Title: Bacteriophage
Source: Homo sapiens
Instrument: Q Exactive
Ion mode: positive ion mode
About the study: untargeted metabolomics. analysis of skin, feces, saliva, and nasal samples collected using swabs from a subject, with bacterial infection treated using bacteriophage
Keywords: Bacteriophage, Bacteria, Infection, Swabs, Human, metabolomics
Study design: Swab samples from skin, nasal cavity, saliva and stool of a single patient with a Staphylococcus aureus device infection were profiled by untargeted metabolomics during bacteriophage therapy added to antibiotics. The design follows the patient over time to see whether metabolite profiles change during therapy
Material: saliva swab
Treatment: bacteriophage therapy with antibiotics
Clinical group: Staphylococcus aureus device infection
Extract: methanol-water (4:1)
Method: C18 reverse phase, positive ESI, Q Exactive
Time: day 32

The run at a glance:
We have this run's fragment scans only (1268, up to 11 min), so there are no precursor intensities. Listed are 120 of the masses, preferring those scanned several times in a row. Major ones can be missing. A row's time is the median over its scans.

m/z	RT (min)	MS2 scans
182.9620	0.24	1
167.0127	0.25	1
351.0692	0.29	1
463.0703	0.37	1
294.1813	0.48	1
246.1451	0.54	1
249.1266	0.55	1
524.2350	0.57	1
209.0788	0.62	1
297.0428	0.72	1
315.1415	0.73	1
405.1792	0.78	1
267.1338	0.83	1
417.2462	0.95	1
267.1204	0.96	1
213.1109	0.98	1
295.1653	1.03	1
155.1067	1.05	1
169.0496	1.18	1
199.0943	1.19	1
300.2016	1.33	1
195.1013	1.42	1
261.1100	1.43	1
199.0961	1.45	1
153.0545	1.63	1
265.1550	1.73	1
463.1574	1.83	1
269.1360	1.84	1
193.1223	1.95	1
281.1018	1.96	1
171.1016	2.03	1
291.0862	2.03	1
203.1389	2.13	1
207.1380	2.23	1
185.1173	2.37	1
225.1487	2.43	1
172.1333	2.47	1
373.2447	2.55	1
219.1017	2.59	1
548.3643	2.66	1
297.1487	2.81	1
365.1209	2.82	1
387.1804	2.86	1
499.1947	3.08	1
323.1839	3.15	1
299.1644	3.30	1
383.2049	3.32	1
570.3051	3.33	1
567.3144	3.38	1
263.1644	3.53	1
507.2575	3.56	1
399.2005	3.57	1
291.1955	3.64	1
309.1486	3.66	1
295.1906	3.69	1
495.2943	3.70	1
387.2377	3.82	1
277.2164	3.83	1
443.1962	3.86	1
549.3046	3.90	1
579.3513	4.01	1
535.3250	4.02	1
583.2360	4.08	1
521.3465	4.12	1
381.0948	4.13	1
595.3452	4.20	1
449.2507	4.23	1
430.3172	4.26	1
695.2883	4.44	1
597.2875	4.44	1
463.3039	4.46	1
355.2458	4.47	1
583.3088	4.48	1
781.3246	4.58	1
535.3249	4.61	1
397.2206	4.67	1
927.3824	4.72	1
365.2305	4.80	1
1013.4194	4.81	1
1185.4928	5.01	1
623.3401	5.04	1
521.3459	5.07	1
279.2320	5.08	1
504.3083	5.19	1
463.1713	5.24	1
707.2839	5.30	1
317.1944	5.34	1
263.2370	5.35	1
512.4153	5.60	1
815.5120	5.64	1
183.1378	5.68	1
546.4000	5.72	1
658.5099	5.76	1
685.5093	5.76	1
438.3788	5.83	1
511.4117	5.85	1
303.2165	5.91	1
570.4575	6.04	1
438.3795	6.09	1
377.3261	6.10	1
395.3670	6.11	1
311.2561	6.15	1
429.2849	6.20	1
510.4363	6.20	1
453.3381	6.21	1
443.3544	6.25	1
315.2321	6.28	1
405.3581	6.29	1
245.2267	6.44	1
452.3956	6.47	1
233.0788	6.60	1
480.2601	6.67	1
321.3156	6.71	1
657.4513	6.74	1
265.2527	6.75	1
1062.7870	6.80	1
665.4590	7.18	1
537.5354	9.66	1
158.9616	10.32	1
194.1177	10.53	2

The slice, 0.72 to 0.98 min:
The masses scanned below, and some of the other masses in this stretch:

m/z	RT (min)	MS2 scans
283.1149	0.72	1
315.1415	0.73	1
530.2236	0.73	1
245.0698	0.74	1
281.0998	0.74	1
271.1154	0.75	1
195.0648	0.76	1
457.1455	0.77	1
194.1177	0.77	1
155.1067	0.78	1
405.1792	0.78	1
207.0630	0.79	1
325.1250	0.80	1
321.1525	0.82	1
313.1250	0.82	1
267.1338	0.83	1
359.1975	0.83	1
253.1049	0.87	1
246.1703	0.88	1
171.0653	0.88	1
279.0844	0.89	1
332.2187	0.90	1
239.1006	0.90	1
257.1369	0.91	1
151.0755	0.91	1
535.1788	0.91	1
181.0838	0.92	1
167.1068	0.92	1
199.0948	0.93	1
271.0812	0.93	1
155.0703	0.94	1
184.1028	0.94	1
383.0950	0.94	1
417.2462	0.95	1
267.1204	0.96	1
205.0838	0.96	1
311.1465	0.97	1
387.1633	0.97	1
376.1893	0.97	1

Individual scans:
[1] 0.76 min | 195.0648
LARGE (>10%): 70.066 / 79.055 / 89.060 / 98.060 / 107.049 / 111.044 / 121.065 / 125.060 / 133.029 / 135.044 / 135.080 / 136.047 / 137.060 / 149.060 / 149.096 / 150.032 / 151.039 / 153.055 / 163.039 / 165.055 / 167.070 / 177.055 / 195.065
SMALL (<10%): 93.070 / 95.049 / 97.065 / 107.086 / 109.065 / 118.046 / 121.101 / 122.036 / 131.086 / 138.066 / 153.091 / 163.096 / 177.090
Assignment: Losses from the precursor: CH2O to 165.055, C2H2O to 153.055, CH2O2 to 149.060, C2H4O2 to 135.044. Small ions: 153.055 C8H9O3+, 137.060 C8H9O2+, 135.080 C9H11O+, 125.060 C7H9O2+, 121.065 C8H9O+, 111.044 C6H7O2+, 107.086 C8H11+, 107.049 C7H7O+, 95.049 C6H7O+, 93.070 C7H9+, 89.060 C4H9O2+, 79.055 C6H7+. Formula: undetermined. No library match.

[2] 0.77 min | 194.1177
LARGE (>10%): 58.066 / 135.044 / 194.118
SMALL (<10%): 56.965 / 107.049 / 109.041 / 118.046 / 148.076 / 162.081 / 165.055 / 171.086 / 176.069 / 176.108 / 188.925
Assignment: Tentatively (4-carboxyphenyl)methyl-trimethylazanium, C[N+](C)(C)Cc1ccc(C(=O)O)cc1 or a related isomer (C11H16NO2, [M]+).
Peak formulas, by exact mass: m/z 194.118 C11H16NO2+ precursor; m/z 176.108 C11H14NO+; m/z 148.076 C9H10NO+; m/z 135.044 C8H7O2+; m/z 107.049 C7H7O+; m/z 58.066 C3H8N+
Chance of each structure for C11H16NO2 [M]+: (4-carboxyphenyl)methyl-trimethylazanium, C[N+](C)(C)Cc1ccc(C(=O)O)cc1, p=48%; (3-carboxyphenyl)methyl-trimethylazanium, C[N+](C)(C)Cc1cccc(C(=O)O)c1, p=6%; other, p=46%

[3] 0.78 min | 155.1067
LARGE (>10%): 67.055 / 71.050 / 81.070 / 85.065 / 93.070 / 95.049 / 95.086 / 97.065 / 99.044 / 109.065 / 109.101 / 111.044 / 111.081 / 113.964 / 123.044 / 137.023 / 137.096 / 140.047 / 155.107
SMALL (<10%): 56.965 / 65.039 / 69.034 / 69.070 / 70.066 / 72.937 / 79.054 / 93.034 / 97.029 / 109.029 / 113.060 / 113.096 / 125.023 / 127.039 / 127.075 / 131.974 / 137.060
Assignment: Likely formula C9H14O2 ([M+H]+, ion C9H15O2+).
Peak formulas, by exact mass: m/z 155.107 C9H15O2+ precursor; m/z 137.096 C9H13O+; m/z 127.075 C7H11O2+; m/z 113.096 C7H13O+; m/z 113.060 C6H9O2+; m/z 111.081 C7H11O+; m/z 111.044 C6H7O2+; m/z 109.101 C8H13+; m/z 109.065 C7H9O+; m/z 99.044 C5H7O2+; m/z 97.065 C6H9O+; m/z 97.029 C5H5O2+; m/z 95.086 C7H11+; m/z 95.049 C6H7O+; m/z 93.070 C7H9+; m/z 93.034 C6H5O+; m/z 85.065 C5H9O+; m/z 81.070 C6H9+; m/z 79.054 C6H7+; m/z 71.050 C4H7O+; m/z 69.070 C5H9+; m/z 69.034 C4H5O+; m/z 67.055 C5H7+; m/z 65.039 C5H5+

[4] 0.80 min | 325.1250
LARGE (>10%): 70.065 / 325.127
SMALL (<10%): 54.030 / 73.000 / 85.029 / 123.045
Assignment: Small ions: 123.045 C7H7O2+, 85.029 C4H5O2+, 70.065 C4H8N+. Ranked ion formulas (unconfirmed): C12H25N2O4S2+ 0.08. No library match.

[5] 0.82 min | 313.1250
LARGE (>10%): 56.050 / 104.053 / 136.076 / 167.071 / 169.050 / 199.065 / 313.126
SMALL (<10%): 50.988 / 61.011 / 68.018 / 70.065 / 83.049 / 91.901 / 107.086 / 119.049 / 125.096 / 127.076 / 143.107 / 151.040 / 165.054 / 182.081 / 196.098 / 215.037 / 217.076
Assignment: Small ions: 143.107 C8H15O2+, 127.076 C7H11O2+, 125.096 C8H13O+, 107.086 C8H11+, 83.049 C5H7O+, 70.065 C4H8N+. Formula: undetermined. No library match.

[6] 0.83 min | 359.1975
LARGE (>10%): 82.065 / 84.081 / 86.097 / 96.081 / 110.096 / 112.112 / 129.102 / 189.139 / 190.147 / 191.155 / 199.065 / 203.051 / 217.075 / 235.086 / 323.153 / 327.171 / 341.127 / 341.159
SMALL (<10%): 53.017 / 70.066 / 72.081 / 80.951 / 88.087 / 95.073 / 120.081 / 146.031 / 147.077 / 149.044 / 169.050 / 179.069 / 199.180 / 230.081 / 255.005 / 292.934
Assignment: Losses from the precursor: CH4O to 327.171. Small ions: 147.077 C5H11N2O3+, 129.102 C6H13N2O+, 120.081 C8H10N+, 112.112 C7H14N+, 110.096 C7H12N+, 96.081 C6H10N+, 88.087 C3H10N3+, 86.097 C5H12N+, 84.081 C5H10N+, 82.065 C5H8N+, 72.081 C4H10N+, 70.066 C4H8N+. Formula: undetermined. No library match.

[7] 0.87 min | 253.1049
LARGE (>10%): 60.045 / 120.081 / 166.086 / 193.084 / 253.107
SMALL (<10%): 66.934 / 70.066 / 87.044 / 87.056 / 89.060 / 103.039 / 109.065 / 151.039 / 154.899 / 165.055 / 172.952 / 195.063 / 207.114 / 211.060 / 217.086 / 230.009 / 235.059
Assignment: Losses from the precursor: C2H4O2 to 193.084. Small ions: 120.081 C8H10N+, 109.065 C7H9O+, 103.039 C4H7O3+, 89.060 C4H9O2+, 87.044 C4H7O2+, 70.066 C4H8N+, 60.045 C2H6NO+. Formula: undetermined. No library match.

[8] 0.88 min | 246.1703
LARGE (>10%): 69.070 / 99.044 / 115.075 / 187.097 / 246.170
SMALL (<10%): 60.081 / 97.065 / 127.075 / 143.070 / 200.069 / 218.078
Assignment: Likely formula C12H24NO4 ([M]+, ion C12H24NO4+). Likely class: Organonitrogen compounds.
Peak formulas, by exact mass: m/z 246.170 C12H24NO4+ precursor; m/z 187.097 C9H15O4+; m/z 127.075 C7H11O2+; m/z 115.075 C6H11O2+; m/z 99.044 C5H7O2+; m/z 97.065 C6H9O+; m/z 69.070 C5H9+

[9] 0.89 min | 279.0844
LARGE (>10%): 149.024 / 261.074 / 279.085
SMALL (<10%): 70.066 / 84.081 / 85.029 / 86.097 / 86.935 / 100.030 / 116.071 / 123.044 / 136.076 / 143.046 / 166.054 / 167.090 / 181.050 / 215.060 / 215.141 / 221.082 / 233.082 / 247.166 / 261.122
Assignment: Losses from the precursor: H2O to 261.074. Small ions: 143.046 C5H7N2O3+, 136.076 C8H10NO+, 123.044 C7H7O2+, 116.071 C5H10NO2+, 86.097 C5H12N+, 85.029 C4H5O2+, 84.081 C5H10N+, 70.066 C4H8N+. Ranked ion formulas (unconfirmed): C10H11N6O4+ 0.11. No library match.

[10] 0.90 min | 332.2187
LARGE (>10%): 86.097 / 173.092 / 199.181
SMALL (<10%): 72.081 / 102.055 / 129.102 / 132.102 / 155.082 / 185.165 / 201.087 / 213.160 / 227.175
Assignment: Likely formula C15H29N3O5 ([M+H]+, ion C15H30N3O5+).
Peak formulas, by exact mass: m/z 227.175 C12H23N2O2+; m/z 213.160 C11H21N2O2+; m/z 201.087 C8H13N2O4+; m/z 199.181 C11H23N2O+; m/z 185.165 C10H21N2O+; m/z 173.092 C7H13N2O3+; m/z 155.082 C7H11N2O2+; m/z 132.102 C6H14NO2+; m/z 102.055 C4H8NO2+; m/z 86.097 C5H12N+; m/z 72.081 C4H10N+
Chance of each structure for C15H29N3O5 [M+H]+: Ile-Ile-Ser, CCC(C)C(N)C(=O)NC(C(=O)NC(CO)C(=O)O)C(C)CC, p=9%; Ile-Leu-Ser, CCC(C)C(N)C(=O)NC(CC(C)C)C(=O)NC(CO)C(=O)O, p=8%; Leu-Ile-Ser, CCC(C)C(NC(=O)C(N)CC(C)C)C(=O)NC(CO)C(=O)O, p=7%; Leu-Leu-Ser, CC(C)CC(N)C(=O)NC(CC(C)C)C(=O)NC(CO)C(=O)O, p=5%; other, p=71%

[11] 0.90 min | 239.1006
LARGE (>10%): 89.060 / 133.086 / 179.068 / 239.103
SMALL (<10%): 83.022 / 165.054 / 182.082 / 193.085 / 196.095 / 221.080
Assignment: Small ions: 133.086 C6H13O3+, 89.060 C4H9O2+. Formula: undetermined. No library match.

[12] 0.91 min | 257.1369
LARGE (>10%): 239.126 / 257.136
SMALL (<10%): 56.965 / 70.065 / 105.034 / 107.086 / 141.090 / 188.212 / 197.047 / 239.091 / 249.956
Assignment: Losses from the precursor: H2O to 239.126. Small ions: 107.086 C8H11+, 70.065 C4H8N+. Formula: undetermined. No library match.

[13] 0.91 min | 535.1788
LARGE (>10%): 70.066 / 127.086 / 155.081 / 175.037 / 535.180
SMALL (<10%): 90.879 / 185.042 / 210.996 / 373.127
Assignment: Losses from the precursor: C6H10O5 to 373.127. Small ions: 155.081 C7H11N2O2+, 127.086 C6H11N2O+, 70.066 C4H8N+. Formula: undetermined. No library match.

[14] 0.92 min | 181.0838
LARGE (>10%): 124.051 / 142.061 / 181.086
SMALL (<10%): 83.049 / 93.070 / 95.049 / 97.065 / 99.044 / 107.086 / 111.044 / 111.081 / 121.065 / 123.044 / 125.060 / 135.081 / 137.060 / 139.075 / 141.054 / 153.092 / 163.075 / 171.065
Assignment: Tentative composition C10H13O3+.

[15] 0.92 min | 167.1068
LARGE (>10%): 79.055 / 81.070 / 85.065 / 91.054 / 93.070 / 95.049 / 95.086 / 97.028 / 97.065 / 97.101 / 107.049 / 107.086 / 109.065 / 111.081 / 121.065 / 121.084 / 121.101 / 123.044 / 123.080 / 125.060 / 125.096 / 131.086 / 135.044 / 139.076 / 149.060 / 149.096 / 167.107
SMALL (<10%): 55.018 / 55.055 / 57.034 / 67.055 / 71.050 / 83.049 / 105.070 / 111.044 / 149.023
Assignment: Likely formula C10H14O2 ([M+H]+, ion C10H15O2+).
Peak formulas, by exact mass: m/z 167.107 C10H15O2+ precursor; m/z 149.096 C10H13O+; m/z 139.076 C8H11O2+; m/z 131.086 C10H11+; m/z 125.096 C8H13O+; m/z 125.060 C7H9O2+; m/z 123.080 C8H11O+; m/z 123.044 C7H7O2+; m/z 121.101 C9H13+; m/z 121.065 C8H9O+; m/z 111.081 C7H11O+; m/z 111.044 C6H7O2+; m/z 109.065 C7H9O+; m/z 107.086 C8H11+; m/z 107.049 C7H7O+; m/z 105.070 C8H9+; m/z 97.101 C7H13+; m/z 97.065 C6H9O+; m/z 97.028 C5H5O2+; m/z 95.086 C7H11+; m/z 95.049 C6H7O+; m/z 93.070 C7H9+; m/z 91.054 C7H7+; m/z 85.065 C5H9O+; m/z 83.049 C5H7O+; m/z 81.070 C6H9+; m/z 79.055 C6H7+; m/z 71.050 C4H7O+; m/z 67.055 C5H7+; m/z 57.034 C3H5O+; m/z 55.055 C4H7+; m/z 55.018 C3H3O+

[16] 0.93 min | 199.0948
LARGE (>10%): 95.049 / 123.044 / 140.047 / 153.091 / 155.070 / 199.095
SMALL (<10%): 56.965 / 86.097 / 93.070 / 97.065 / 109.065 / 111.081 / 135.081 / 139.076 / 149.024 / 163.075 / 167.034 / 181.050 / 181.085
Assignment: Small ions: 155.070 C8H11O3+, 139.076 C8H11O2+, 123.044 C7H7O2+, 109.065 C7H9O+, 95.049 C6H7O+. Formula: undetermined. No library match.

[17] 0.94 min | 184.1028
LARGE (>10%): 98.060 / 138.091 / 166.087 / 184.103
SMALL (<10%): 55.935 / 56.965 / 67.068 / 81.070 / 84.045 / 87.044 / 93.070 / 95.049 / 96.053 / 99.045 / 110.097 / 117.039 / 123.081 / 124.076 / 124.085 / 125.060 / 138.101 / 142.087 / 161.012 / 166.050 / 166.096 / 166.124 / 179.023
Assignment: Small ions: 110.097 C7H12N+. Formula: undetermined. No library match.

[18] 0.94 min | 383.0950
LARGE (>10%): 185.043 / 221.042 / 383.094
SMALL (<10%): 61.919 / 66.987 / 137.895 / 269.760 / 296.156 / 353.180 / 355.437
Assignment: Tentative composition C15H20NaO10+.
Peak formulas, by exact mass: m/z 383.094 C15H20NaO10+ precursor; m/z 221.042 C9H10NaO5+; m/z 185.043 C6H10NaO5+
Chance of each structure for C15H20O10 [M+Na]+: COc1cc(C(=O)O)cc(CO)c1OC1OC(CO)C(O)C(O)C1O, p=11%; Benzoic acid + 1O, 2MeO, O-Hex, COc1cc(C(=O)OC2OC(CO)C(O)C(O)C2O)cc(OC)c1O, p=7%; Glucosyringic acid, COc1cc(C(=O)O)cc(OC)c1OC1OC(CO)C(O)C(O)C1O, p=7%; COc1cc(C(=O)OC2OC(CO)C(O)C(O)C2O)cc(O)c1OC, p=5%; COc1cc(C(=O)OC2C(O)C(O)C(O)C(O)C2O)cc(OC)c1O, p=5%; other, p=65%

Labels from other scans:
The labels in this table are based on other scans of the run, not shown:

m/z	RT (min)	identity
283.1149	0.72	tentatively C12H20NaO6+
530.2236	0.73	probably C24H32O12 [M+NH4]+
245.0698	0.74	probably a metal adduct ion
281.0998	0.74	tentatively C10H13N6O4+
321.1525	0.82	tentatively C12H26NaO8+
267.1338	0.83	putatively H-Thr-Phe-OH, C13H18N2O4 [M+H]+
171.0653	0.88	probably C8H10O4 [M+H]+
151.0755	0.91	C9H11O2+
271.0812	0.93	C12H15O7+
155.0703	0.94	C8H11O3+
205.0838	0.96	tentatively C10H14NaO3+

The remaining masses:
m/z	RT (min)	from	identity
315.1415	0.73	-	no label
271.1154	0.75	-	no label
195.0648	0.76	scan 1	no label
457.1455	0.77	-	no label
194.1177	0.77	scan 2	tentatively (4-carboxyphenyl)methyl-trimethylazanium or an isomer, C11H16NO2 [M]+, usually a lab contaminant
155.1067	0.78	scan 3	probably C9H14O2 [M+H]+
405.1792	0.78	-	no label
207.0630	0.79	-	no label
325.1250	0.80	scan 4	no label
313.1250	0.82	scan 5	no label
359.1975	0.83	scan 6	no label
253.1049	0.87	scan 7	no label
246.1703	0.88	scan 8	probably C12H24NO4 [M]+
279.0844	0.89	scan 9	no label
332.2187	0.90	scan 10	probably C15H29N3O5 [M+H]+
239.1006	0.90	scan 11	no label
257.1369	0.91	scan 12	no label
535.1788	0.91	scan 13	no label
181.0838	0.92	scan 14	tentatively C10H13O3+
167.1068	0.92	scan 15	probably C10H14O2 [M+H]+
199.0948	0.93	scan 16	no label
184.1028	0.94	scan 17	no label
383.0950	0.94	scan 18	tentatively C15H20NaO10+
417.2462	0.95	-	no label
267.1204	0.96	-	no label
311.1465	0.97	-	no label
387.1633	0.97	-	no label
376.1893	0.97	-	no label